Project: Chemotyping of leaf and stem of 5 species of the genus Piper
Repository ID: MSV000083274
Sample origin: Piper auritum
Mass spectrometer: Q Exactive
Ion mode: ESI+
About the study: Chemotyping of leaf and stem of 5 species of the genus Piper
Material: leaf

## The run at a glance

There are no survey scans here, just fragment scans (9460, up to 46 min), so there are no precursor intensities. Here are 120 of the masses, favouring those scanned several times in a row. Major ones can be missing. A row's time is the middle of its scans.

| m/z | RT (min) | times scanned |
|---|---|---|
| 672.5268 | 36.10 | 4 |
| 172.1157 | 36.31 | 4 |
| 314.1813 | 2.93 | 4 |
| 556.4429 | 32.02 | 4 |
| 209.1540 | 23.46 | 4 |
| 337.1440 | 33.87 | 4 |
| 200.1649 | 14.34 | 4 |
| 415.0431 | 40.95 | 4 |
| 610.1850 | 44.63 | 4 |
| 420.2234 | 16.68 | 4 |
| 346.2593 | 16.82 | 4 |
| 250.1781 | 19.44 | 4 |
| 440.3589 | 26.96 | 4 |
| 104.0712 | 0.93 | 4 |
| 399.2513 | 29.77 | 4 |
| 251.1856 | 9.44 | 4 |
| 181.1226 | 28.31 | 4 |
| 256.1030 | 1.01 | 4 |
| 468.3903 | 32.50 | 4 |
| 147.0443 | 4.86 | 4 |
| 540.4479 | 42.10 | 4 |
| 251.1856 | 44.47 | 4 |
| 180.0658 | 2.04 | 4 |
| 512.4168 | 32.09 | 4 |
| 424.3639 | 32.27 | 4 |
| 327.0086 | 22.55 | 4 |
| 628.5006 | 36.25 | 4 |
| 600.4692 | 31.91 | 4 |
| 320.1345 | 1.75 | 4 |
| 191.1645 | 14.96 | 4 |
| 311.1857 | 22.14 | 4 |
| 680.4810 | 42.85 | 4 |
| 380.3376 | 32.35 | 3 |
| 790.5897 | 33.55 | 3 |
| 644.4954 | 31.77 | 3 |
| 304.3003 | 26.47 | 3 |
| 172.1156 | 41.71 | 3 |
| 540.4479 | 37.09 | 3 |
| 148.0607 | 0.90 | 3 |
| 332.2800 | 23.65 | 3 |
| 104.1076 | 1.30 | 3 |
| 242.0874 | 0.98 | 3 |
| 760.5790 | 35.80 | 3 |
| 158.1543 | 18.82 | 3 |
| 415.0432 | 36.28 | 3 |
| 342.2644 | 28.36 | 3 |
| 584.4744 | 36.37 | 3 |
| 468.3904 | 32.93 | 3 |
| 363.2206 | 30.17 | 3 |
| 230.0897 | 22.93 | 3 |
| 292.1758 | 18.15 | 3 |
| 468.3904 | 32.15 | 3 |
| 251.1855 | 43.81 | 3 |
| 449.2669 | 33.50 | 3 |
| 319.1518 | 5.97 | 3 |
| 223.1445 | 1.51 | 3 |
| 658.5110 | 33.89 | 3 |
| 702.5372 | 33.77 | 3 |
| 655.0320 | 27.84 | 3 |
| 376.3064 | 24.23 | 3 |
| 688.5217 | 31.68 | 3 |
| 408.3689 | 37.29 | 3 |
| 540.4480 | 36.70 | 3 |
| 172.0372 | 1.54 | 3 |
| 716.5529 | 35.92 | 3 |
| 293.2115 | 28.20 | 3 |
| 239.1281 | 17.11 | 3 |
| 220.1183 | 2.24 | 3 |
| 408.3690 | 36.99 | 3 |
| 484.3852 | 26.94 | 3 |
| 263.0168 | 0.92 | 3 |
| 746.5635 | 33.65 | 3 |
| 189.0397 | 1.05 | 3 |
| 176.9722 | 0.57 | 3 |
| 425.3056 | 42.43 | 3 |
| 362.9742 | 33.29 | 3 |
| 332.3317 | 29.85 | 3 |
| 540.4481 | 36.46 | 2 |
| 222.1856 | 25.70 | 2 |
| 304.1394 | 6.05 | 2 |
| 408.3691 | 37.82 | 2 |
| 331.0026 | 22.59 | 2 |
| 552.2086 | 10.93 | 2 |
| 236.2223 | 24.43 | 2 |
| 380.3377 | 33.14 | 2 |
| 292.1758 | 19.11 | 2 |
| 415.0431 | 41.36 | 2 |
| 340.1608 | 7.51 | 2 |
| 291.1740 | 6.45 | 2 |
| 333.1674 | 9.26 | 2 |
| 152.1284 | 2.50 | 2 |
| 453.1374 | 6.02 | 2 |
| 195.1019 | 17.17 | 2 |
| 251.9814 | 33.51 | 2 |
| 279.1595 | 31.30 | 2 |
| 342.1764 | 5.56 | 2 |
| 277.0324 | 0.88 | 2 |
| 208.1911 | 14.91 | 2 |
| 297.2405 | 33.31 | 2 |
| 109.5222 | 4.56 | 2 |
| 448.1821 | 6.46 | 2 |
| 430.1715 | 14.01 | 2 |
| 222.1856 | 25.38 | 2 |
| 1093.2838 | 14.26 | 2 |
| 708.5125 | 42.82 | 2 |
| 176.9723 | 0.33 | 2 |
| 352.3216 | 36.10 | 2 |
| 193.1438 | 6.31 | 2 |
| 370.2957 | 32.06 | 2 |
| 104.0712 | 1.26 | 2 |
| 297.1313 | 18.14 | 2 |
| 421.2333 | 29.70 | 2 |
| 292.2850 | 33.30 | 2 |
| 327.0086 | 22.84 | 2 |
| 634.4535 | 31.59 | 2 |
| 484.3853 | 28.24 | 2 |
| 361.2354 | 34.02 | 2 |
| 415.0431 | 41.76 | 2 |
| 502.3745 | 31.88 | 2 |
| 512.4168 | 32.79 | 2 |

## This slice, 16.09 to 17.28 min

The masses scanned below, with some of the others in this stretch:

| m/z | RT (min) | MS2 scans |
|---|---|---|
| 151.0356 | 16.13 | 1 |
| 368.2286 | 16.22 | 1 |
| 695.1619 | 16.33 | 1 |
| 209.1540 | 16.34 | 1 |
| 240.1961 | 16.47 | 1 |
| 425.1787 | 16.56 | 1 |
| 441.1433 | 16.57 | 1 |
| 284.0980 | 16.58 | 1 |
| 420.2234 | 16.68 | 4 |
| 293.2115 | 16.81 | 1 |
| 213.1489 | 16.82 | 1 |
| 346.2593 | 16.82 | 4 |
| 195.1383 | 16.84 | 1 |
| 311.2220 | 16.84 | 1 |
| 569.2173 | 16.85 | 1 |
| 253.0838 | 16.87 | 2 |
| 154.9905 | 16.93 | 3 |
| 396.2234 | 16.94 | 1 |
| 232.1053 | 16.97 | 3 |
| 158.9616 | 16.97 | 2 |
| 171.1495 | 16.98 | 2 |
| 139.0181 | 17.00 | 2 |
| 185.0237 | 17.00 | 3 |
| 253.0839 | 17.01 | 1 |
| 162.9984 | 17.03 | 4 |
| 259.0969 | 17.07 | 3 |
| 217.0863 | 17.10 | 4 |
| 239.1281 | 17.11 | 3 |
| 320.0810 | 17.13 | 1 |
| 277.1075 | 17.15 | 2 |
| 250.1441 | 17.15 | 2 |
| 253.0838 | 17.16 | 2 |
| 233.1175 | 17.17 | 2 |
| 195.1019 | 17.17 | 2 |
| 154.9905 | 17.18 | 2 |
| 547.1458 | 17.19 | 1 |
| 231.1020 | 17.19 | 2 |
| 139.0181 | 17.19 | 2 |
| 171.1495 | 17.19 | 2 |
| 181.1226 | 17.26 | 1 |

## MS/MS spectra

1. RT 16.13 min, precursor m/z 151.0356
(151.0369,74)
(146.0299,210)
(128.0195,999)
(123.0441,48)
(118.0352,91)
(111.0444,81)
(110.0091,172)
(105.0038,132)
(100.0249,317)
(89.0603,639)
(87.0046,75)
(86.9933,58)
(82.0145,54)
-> Likely magnesium adduct ion: MgC5H7N2O2+.

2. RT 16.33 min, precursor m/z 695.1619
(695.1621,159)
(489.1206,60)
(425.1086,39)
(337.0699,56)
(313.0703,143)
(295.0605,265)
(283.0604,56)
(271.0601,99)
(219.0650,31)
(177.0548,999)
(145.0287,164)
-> C34H31O16+; most likely C34H30O16 as [M+H]+. No structure assigned. Likely class: Flavonoids.
Candidates for C34H30O16 [M+H]+, with the chance of each:
- COc1cc(C=CC(=O)OC2C(c3c(O)cc(O)c4c(=O)cc(-c5ccc(O)cc5)oc34)OC(COC(=O)CC(=O)O)C(O)C2O)ccc1O (in silico) (17%)
- COc1cc(C=CC(=O)OC2C(c3c(O)cc4oc(-c5ccc(O)cc5)cc(=O)c4c3O)OC(COC(=O)CC(=O)O)C(O)C2O)ccc1O (in silico) (3%)
- none of these (80%)
Assigned peaks:
- 145.0287 C9H5O2+
- 177.0548 C10H9O3+
- 271.0601 C15H11O5+
- 283.0604 C16H11O5+
- 295.0605 C17H11O5+
- 313.0703 C17H13O6+
- 695.1621 precursor

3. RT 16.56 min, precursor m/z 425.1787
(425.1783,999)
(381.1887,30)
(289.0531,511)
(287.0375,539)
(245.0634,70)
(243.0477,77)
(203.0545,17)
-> C19H30NaO9+; most likely C19H30O9 as [M+Na]+. No structure assigned.
Candidates for C19H30O9 [M+Na]+, with the chance of each:
- C=CC(C)(CCC=C(C)C)OC1OC(COC(=O)CC(=O)O)C(O)C(O)C1O (49%)
- CC(C)=CCCC(C)=CCOC1OC(COC(=O)CC(=O)O)C(O)C(O)C1O (18%)
- none of these (33%)
Assigned peaks:
- 243.0477 C8H12NaO7+
- 245.0634 C8H14NaO7+
- 287.0375 C9H12NaO9+
- 289.0531 C9H14NaO9+
- 381.1887 C18H30NaO7+ (CO2 lost)
- 425.1783 precursor

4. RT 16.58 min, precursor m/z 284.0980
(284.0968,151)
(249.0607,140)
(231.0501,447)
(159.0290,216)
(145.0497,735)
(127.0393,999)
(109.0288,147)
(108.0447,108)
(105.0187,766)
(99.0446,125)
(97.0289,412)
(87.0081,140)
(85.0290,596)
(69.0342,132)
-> C9H18NO9+; most likely C9H14O9 as [M+NH4]+. No structure assigned.
Candidates for C9H14O9 [M+NH4]+, with the chance of each:
- O=C(O)CC(=O)OCC1OC(O)C(O)C(O)C1O (38%)
- none of these (62%)
Assigned peaks:
- 69.0342 C4H5O+
- 85.0290 C4H5O2+
- 87.0081 C3H3O3+
- 97.0289 C5H5O2+
- 99.0446 C5H7O2+
- 105.0187 C3H5O4+
- 109.0288 C6H5O2+
- 127.0393 C6H7O3+
- 145.0497 C6H9O4+
- 159.0290 C6H7O5+
- 231.0501 C9H11O7+ (2 H2O + NH3 lost)
- 249.0607 C9H13O8+ (H2O + NH3 lost)
- 284.0968 precursor

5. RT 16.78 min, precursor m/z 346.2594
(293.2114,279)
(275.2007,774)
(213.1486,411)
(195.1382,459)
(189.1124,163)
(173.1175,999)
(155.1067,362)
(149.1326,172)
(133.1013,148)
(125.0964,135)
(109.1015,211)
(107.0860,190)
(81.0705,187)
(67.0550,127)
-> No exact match. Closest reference: FA 18:1;O3 ([M+NH4]+ 348.2744), shifted by -2.0157 (-H2). Formula C18H32O5, [M+NH4]+. Treat the relationship as a lead only.
Assigned peaks:
- 107.0860 C8H11+
- 109.1015 C8H13+
- 125.0964 C8H13O+
- 133.1013 C10H13+
- 149.1326 C11H17+
- 155.1067 C9H15O2+
- 173.1175 C9H17O3+
- 213.1486 C12H21O3+
- 275.2007 C18H27O2+
- 293.2114 C18H29O3+ (2 H2O + NH3 lost)

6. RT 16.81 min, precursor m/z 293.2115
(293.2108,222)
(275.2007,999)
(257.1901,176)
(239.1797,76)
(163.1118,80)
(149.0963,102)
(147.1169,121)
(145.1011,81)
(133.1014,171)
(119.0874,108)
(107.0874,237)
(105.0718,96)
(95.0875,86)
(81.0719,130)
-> Comes out with scan 5, and together they fit one molecule, C18H32O5, as [M+NH4]+ there and [M+H-2H2O]+ here. So this ion is probably C18H29O3+.
Assigned peaks:
- 133.1014 C10H13+
- 145.1011 C11H13+
- 147.1169 C11H15+
- 149.0963 C10H13O+
- 163.1118 C11H15O+
- 239.1797 C18H23+ (3 H2O lost)
- 257.1901 C18H25O+ (2 H2O lost)
- 275.2007 C18H27O2+ (H2O lost)
- 293.2108 precursor

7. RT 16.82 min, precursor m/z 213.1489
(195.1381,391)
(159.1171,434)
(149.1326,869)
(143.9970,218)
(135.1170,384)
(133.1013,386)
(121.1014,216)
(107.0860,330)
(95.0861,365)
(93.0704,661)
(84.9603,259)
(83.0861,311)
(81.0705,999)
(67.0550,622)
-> Composition C12H21O3+; not identified further.
Candidates for C12H22O4 [M+H-H2O]+, with the chance of each:
- Dodecanedioic acid, O=C(O)CCCCCCCCCCC(=O)O (13%)
- none of these (87%)
Assigned peaks:
- 67.0550 C5H7+
- 81.0705 C6H9+
- 83.0861 C6H11+
- 93.0704 C7H9+
- 95.0861 C7H11+
- 107.0860 C8H11+
- 121.1014 C9H13+ (C3H8O3 lost)
- 133.1013 C10H13+
- 135.1170 C10H15+ (C2H6O3 lost)
- 149.1326 C11H17+ (CH2O2 + H2O lost)
- 159.1171 C12H15+ (3 H2O lost)
- 195.1381 C12H19O2+ (H2O lost)

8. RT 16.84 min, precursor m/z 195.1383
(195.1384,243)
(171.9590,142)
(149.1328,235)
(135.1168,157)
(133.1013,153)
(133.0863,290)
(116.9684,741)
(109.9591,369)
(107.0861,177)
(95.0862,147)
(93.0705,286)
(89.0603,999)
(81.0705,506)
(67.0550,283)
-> Composition C12H19O2+; not identified further.
Assigned peaks:
- 67.0550 C5H7+
- 81.0705 C6H9+
- 93.0705 C7H9+
- 95.0862 C7H11+
- 107.0861 C8H11+ (C4H8O2 lost)
- 133.1013 C10H13+ (C2H6O2 lost)
- 135.1168 C10H15+ (C2H4O2 lost)
- 149.1328 C11H17+ (CH2O2 lost)
- 195.1384 precursor

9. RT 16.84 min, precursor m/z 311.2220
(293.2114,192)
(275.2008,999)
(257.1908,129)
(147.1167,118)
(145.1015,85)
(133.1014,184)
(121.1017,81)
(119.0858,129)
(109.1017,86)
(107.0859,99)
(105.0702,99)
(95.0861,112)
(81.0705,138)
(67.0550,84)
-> Comes out with scan 5, and together they fit one molecule, C18H32O5, as [M+NH4]+ there and [M+H-H2O]+ here. So this ion is probably C18H31O4+.
Assigned peaks:
- 67.0550 C5H7+
- 81.0705 C6H9+
- 95.0861 C7H11+
- 105.0702 C8H9+
- 107.0859 C8H11+
- 109.1017 C8H13+
- 119.0858 C9H11+
- 121.1017 C9H13+
- 133.1014 C10H13+
- 145.1015 C11H13+
- 147.1167 C11H15+
- 257.1908 C18H25O+ (3 H2O lost)
- 275.2008 C18H27O2+ (2 H2O lost)
- 293.2114 C18H29O3+ (H2O lost)

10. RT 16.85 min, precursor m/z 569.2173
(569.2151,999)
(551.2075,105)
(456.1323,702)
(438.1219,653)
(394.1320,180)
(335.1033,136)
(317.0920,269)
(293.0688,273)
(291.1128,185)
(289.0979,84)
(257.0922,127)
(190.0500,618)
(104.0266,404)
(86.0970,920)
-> Losses from the precursor: H2O to 551.2075.

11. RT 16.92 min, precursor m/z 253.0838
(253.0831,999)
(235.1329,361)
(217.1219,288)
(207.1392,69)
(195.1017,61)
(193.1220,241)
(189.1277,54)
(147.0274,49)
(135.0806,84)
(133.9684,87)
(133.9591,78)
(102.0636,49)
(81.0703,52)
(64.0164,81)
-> Composition C14H14NaO3+; not identified further. Another ion of the same compound would help confirm this.

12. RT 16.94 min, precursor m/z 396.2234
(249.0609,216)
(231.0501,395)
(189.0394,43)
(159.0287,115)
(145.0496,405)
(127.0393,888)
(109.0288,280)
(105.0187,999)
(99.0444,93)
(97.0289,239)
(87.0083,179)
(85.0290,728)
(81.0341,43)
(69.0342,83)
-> C17H34NO9+; most likely C17H30O9 as [M+NH4]+. No structure assigned.
Candidates for C17H30O9 [M+NH4]+, with the chance of each:
- CCCCCCCCOC1OC(COC(=O)CC(=O)O)C(O)C(O)C1O (in silico) (17%)
- none of these (83%)
Assigned peaks:
- 69.0342 C4H5O+
- 81.0341 C5H5O+
- 85.0290 C4H5O2+
- 87.0083 C3H3O3+
- 97.0289 C5H5O2+
- 99.0444 C5H7O2+
- 105.0187 C3H5O4+
- 109.0288 C6H5O2+
- 127.0393 C6H7O3+
- 145.0496 C6H9O4+
- 159.0287 C6H7O5+
- 189.0394 C7H9O6+

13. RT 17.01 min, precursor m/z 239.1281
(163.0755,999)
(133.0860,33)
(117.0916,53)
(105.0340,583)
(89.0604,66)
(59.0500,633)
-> C13H19O4+; most likely C13H18O4 as [M+H]+. No structure assigned.
Candidates for C13H18O4 [M+H]+, with the chance of each:
- 2-[2-(2-methoxyethoxy)ethoxy]-1-phenylethanone, COCCOCCOCC(=O)c1ccccc1 (14%)
- 1-(2-hydroxypropoxy)propan-2-yl benzoate, CC(O)COCC(C)OC(=O)c1ccccc1 (9%)
- none of these (77%)
Assigned peaks:
- 59.0500 C3H7O+
- 89.0604 C4H9O2+
- 105.0340 C7H5O+
- 117.0916 C6H13O2+
- 163.0755 C10H11O2+ (C3H8O2 lost)

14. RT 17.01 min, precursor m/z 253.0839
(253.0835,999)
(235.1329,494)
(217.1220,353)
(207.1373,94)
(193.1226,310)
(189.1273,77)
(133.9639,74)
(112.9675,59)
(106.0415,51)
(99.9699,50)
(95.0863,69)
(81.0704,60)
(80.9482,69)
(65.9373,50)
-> Composition C14H14NaO3+; not identified further. Another ion of the same compound would help confirm this.

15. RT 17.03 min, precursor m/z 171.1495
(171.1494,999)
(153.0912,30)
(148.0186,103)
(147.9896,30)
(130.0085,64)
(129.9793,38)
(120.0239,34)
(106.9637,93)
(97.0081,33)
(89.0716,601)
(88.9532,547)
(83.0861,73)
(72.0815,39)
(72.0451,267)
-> Tentatively 3-Cyclohexyl-1,1-dimethylurea, CN(C)C(=O)NC1CCCCC1 (C9H18N2O, [M+H]+).
Candidates for C9H18N2O [M+H]+, with the chance of each:
- 3-Cyclohexyl-1,1-dimethylurea, CN(C)C(=O)NC1CCCCC1 (52%)
- none of these (48%)
Assigned peaks:
- 72.0451 C3H6NO+ (C6H13N lost)
- 72.0815 C4H10N+ (C5H9NO lost)
- 83.0861 C6H11+ (C3H8N2O lost)
- 89.0716 C3H9N2O+ (C6H10 lost)
- 171.1494 precursor

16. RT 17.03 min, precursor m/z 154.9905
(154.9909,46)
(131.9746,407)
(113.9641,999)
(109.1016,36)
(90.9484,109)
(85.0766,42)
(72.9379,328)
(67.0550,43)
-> Likely inorganic or metal-containing ion.

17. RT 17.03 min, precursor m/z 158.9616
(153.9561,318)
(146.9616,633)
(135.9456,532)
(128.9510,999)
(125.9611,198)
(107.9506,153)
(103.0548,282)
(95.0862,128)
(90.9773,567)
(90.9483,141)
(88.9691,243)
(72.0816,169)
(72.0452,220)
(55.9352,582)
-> Likely salt cluster ion.

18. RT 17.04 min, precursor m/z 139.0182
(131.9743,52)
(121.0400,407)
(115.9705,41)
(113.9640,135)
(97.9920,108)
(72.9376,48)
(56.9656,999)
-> Likely calcium adduct ion: CaC4H7N2O+.

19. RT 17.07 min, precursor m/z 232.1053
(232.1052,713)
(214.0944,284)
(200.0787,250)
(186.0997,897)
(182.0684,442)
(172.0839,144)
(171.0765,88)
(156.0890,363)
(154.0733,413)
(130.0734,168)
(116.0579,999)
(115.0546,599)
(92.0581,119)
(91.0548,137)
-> Composition C14H15O3+; not identified further. What was isolated is the M+1 isotope of that ion.

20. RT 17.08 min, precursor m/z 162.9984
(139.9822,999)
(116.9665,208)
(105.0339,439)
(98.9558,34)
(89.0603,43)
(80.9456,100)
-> Likely inorganic or metal-containing ion.

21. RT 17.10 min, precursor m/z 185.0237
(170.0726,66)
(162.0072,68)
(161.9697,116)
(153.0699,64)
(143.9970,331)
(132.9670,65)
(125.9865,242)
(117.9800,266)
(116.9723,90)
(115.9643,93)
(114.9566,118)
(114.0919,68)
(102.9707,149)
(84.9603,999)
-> Likely inorganic or metal-containing ion.

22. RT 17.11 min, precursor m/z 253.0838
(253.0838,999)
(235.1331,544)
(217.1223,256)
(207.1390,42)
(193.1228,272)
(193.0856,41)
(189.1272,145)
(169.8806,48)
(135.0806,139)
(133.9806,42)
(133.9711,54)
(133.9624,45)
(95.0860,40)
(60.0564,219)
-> Composition C14H14NaO3+; not identified further. Another ion of the same compound would help confirm this.

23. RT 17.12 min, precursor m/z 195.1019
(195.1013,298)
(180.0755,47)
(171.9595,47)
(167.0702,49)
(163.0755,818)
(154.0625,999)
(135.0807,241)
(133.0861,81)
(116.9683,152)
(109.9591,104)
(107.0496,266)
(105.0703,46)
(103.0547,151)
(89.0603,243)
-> Level 2: 4-Allyl-2,6-dimethoxyphenol | C11H14O3 | [M+H]+ | C=CCc1cc(OC)c(O)c(OC)c1. Compound class: Benzenoids > Phenols.
Assigned peaks:
- 103.0547 C8H7+ (C3H8O3 lost)
- 105.0703 C8H9+ (C3H6O3 lost)
- 107.0496 C7H7O+ hydroxybenzyl
- 135.0807 C9H11O+ (C2H4O2 lost)
- 154.0625 C8H10O3+•
- 163.0755 C10H11O2+ (CH4O lost)
- 167.0702 C9H11O3+ (C2H4 lost)
- 195.1013 precursor

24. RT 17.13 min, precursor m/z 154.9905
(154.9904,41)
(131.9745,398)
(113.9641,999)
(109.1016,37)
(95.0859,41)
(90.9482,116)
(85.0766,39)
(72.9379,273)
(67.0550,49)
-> Likely inorganic or metal-containing ion.

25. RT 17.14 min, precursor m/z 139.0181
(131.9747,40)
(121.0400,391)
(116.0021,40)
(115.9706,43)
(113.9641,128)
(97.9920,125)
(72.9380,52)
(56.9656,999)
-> Likely calcium adduct ion: CaC4H7N2O+.

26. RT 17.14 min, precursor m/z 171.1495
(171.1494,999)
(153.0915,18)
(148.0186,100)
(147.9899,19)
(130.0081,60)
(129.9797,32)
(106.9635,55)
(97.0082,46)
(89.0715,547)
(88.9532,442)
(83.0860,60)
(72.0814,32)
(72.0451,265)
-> Tentatively 3-Cyclohexyl-1,1-dimethylurea, CN(C)C(=O)NC1CCCCC1 (C9H18N2O, [M+H]+).
Candidates for C9H18N2O [M+H]+, with the chance of each:
- 3-Cyclohexyl-1,1-dimethylurea, CN(C)C(=O)NC1CCCCC1 (52%)
- none of these (48%)
Assigned peaks:
- 72.0451 C3H6NO+ (C6H13N lost)
- 72.0814 C4H10N+ (C5H9NO lost)
- 83.0860 C6H11+ (C3H8N2O lost)
- 89.0715 C3H9N2O+ (C6H10 lost)
- 171.1494 precursor

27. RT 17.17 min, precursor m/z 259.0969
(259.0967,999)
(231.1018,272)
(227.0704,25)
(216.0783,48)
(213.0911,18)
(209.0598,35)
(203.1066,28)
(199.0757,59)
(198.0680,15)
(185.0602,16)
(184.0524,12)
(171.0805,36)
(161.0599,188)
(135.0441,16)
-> Yangonin, C15H14O4, [M+H]+, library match (level 2). SMILES C(=Cc1ccc(OC)cc1)c1cc(OC)cc(=O)o1.
Assigned peaks:
- 135.0441 C8H7O2+
- 161.0599 C10H9O2+ (C5H6O2 lost)
- 171.0805 C12H11O+ (C3H4O3 lost)
- 185.0602 C12H9O2+ (C3H6O2 lost)
- 199.0757 C13H11O2+ (C2H4O2 lost)
- 203.1066 C13H15O2+ (C2O2 lost)
- 209.0598 C14H9O2+
- 213.0911 C14H13O2+ (CH2O2 lost)
- 216.0783 C13H12O3+•
- 227.0704 C14H11O3+ (CH4O lost)
- 231.1018 C14H15O3+ (CO lost)
- 259.0967 precursor

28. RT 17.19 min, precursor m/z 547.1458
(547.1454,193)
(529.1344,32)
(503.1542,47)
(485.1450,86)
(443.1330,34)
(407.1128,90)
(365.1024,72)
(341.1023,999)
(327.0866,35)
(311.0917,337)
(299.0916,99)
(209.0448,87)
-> C26H27O13+; most likely C26H26O13 as [M+H]+. No structure assigned. Likely class: Flavonoids.
Assigned peaks:
- 209.0448 C10H9O5+
- 299.0916 C17H15O5+
- 311.0917 C18H15O5+
- 341.1023 C19H17O6+
- 365.1024 C21H17O6+
- 407.1128 C23H19O7+
- 485.1450 C25H25O10+ (CH2O3 lost)
- 503.1542 C25H27O11+ (CO2 lost)
- 547.1454 precursor

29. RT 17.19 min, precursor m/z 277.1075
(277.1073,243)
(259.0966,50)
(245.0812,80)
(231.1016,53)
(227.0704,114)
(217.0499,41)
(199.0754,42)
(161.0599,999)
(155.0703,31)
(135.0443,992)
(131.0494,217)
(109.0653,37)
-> Neutral formula C15H16O5 ([M+H]+); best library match 7,8-dihydromethysticin, SMILES c1(CCC2CC(OC)=CC(=O)O2)ccc2c(c1)OCO2.
Assigned peaks:
- 109.0653 C7H9O+
- 131.0494 C9H7O+
- 135.0443 C8H7O2+ methylenedioxybenzyl or methoxybenzoyl
- 155.0703 C8H11O3+
- 161.0599 C10H9O2+
- 199.0754 C13H11O2+ (C2H6O3 lost)
- 217.0499 C12H9O4+ (C3H8O lost)
- 227.0704 C14H11O3+
- 231.1016 C14H15O3+ (CH2O2 lost)
- 245.0812 C14H13O4+ (CH4O lost)
- 259.0966 C15H15O4+ (H2O lost)
- 277.1073 precursor

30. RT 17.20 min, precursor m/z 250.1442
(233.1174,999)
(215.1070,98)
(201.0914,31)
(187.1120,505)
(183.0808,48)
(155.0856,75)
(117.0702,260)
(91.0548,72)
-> Composition C14H20NO3+; not identified further. Likely class: Kavalactones.
Assigned peaks:
- 91.0548 C7H7+
- 117.0702 C9H9+
- 155.0856 C12H11+
- 183.0808 C13H11O+
- 187.1120 C13H15O+ (CH5NO2 lost)
- 215.1070 C14H15O2+ (H2O + NH3 lost)
- 233.1174 C14H17O3+ (NH3 lost)

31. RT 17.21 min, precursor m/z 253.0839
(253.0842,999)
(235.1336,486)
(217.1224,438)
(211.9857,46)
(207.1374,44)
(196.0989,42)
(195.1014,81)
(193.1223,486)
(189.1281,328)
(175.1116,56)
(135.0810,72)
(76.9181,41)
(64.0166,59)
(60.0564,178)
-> Composition C14H14NaO3+; not identified further. Another ion of the same compound would help confirm this. Some main peaks are unassigned, so the spectrum may be mixed.

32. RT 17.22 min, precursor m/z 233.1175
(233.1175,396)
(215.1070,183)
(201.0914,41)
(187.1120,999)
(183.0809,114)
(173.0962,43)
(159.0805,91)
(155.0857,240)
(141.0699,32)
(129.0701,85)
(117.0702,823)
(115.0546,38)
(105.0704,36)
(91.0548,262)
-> C14H16O3, seen as [M+H]+. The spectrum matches Dihydrokavain, COC1=CC(=O)OC(CCc2ccccc2)C1 (MSI level 2). Belongs to Kavalactones.
Assigned peaks:
- 91.0548 C7H7+ benzyl/tropylium
- 105.0704 C8H9+
- 115.0546 C9H7+
- 117.0702 C9H9+
- 129.0701 C10H9+
- 141.0699 C11H9+ (C3H8O3 lost)
- 155.0857 C12H11+ (C2H6O3 lost)
- 159.0805 C11H11O+ (C3H6O2 lost)
- 173.0962 C12H13O+ (C2H4O2 lost)
- 183.0809 C13H11O+
- 187.1120 C13H15O+ (CH2O2 lost)
- 201.0914 C13H13O2+ (CH4O lost)
- 215.1070 C14H15O2+ (H2O lost)
- 233.1175 precursor

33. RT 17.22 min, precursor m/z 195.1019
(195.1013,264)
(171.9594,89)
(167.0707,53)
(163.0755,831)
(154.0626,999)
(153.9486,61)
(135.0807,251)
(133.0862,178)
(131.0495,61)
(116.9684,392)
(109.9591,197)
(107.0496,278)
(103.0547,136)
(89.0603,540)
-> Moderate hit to 4-Allyl-2,6-dimethoxyphenol, C=CCc1cc(OC)c(O)c(OC)c1; C11H14O3 as [M+H]+. The formula is firmer than the structure. Class: Phenols.
Assigned peaks:
- 103.0547 C8H7+ (C3H8O3 lost)
- 107.0496 C7H7O+ (C4H8O2 lost)
- 131.0495 C9H7O+
- 135.0807 C9H11O+ (C2H4O2 lost)
- 154.0626 C8H10O3+•
- 163.0755 C10H11O2+ (CH4O lost)
- 167.0707 C9H11O3+ (C2H4 lost)
- 195.1013 precursor

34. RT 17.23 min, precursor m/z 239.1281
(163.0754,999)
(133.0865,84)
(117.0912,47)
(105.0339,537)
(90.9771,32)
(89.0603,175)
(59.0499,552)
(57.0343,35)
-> C13H19O4+; most likely C13H18O4 as [M+H]+. No structure assigned.
Candidates for C13H18O4 [M+H]+, with the chance of each:
- 2-[2-(2-methoxyethoxy)ethoxy]-1-phenylethanone, COCCOCCOCC(=O)c1ccccc1 (14%)
- 1-(2-hydroxypropoxy)propan-2-yl benzoate, CC(O)COCC(C)OC(=O)c1ccccc1 (9%)
- none of these (77%)
Assigned peaks:
- 59.0499 C3H7O+
- 89.0603 C4H9O2+
- 105.0339 C7H5O+
- 117.0912 C6H13O2+
- 133.0865 C6H13O3+
- 163.0754 C10H11O2+ (C3H8O2 lost)

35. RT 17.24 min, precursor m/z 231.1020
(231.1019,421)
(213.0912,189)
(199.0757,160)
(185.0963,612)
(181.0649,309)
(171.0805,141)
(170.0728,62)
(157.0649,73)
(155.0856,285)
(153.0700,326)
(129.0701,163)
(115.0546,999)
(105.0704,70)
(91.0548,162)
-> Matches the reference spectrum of Kawain. Formula C14H14O3, ion [M+H]+, structure COC1=CC(=O)OC(C=Cc2ccccc2)C1. (Phenylpropanoids and polyketides / Kavalactones).
Assigned peaks:
- 91.0548 C7H7+ benzyl/tropylium
- 115.0546 C9H7+
- 129.0701 C10H9+
- 153.0700 C12H9+ (C2H6O3 lost)
- 155.0856 C12H11+ (C2H4O3 lost)
- 157.0649 C11H9O+ (C3H6O2 lost)
- 171.0805 C12H11O+ (C2H4O2 lost)
- 181.0649 C13H9O+
- 185.0963 C13H13O+ (CH2O2 lost)
- 199.0757 C13H11O2+ (CH4O lost)
- 213.0912 C14H13O2+ (H2O lost)
- 231.1019 precursor

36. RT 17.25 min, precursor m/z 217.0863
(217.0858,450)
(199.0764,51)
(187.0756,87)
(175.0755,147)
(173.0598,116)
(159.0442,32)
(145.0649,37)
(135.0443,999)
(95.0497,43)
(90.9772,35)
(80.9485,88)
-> Composition C13H13O3+; not identified further. Likely class: Benzodioxoles.
Assigned peaks:
- 95.0497 C6H7O+
- 135.0443 C8H7O2+ (C5H6O lost)
- 173.0598 C11H9O2+ (C2H4O lost)
- 175.0755 C11H11O2+ (C2H2O lost)
- 187.0756 C12H11O2+ (CH2O lost)
- 199.0764 C13H11O2+ (H2O lost)
- 217.0858 precursor

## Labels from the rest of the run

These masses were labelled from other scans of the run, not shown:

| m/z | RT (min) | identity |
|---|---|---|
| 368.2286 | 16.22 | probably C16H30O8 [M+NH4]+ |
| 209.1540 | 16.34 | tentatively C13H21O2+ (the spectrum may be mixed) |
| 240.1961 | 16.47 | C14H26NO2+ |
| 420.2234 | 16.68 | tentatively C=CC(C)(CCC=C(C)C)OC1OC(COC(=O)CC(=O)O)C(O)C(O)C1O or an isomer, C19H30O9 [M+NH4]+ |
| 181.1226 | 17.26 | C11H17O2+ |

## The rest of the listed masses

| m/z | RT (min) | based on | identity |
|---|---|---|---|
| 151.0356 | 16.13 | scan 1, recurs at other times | probably a magnesium adduct ion (perhaps background, or a peak's tail) |
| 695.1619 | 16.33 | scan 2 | probably C34H30O16 [M+H]+ |
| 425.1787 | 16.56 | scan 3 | probably C19H30O9 [M+Na]+ |
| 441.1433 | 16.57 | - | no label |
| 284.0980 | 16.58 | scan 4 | probably C9H14O9 [M+NH4]+ |
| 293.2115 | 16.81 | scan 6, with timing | probably [M+H-2H2O]+ of the molecule that gives 346.2593 (C18H32O5) |
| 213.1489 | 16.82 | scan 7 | C12H21O3+ |
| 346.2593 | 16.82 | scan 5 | probably C18H32O5 [M+NH4]+ |
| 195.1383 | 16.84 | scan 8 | C12H19O2+ |
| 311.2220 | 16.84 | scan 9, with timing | probably [M+H-H2O]+ of the molecule that gives 346.2593 (C18H32O5) |
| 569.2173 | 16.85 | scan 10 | no label |
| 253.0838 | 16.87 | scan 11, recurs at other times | probably C14H14NaO3+ (perhaps background, or a peak's tail) |
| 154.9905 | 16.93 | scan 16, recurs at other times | probably an inorganic or metal-containing ion (perhaps background, or a peak's tail) |
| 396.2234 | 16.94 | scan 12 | probably C17H30O9 [M+NH4]+ |
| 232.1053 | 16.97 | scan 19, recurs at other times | perhaps an isotope peak of C14H15O3+ (perhaps background, or a peak's tail) |
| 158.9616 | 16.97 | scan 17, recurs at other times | probably a salt cluster ion (perhaps background, or a peak's tail) |
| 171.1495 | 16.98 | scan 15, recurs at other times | tentatively 3-Cyclohexyl-1,1-dimethylurea, C9H18N2O [M+H]+ (perhaps background, or a peak's tail) |
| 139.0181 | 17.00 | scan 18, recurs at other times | probably a calcium adduct ion (perhaps background, or a peak's tail) |
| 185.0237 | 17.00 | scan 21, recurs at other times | probably an inorganic or metal-containing ion (perhaps background, or a peak's tail) |
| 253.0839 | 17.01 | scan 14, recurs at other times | probably C14H14NaO3+ (perhaps background, or a peak's tail) |
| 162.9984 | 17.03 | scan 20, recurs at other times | probably an inorganic or metal-containing ion (perhaps background, or a peak's tail) |
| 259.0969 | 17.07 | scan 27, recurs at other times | putatively Yangonin, C15H14O4 [M+H]+ (perhaps background, or a peak's tail) |
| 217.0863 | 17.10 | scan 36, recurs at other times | C13H13O3+ (perhaps background, or a peak's tail) |
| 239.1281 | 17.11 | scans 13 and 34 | probably C13H18O4 [M+H]+ |
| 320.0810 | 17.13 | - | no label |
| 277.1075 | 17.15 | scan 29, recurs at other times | putatively 7,8-dihydromethysticin, C15H16O5 [M+H]+ (perhaps background, or a peak's tail) |
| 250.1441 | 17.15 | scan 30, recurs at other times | C14H20NO3+ (perhaps background, or a peak's tail) |
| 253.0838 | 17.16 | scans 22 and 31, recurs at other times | probably C14H14NaO3+ (perhaps background, or a peak's tail) |
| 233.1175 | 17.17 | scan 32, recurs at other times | putatively Dihydrokavain, C14H16O3 [M+H]+ (perhaps background, or a peak's tail) |
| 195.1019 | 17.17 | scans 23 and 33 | putatively 4-Allyl-2,6-dimethoxyphenol, C11H14O3 [M+H]+ |
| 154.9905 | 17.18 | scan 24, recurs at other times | probably an inorganic or metal-containing ion (perhaps background, or a peak's tail) |
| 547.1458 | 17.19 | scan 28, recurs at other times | probably C26H26O13 [M+H]+ (perhaps background, or a peak's tail) |
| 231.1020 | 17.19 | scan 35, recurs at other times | putatively Kawain, C14H14O3 [M+H]+ (perhaps background, or a peak's tail) |
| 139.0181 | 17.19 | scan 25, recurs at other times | probably a calcium adduct ion (perhaps background, or a peak's tail) |
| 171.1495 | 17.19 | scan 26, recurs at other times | tentatively 3-Cyclohexyl-1,1-dimethylurea, C9H18N2O [M+H]+ (perhaps background, or a peak's tail) |

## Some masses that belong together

- At 16.82 min, 3 masses probably come from one molecule, C18H32O5: 346.2593 [M+NH4]+, 311.2220 [M+H-H2O]+ and 293.2115 [M+H-2H2O]+.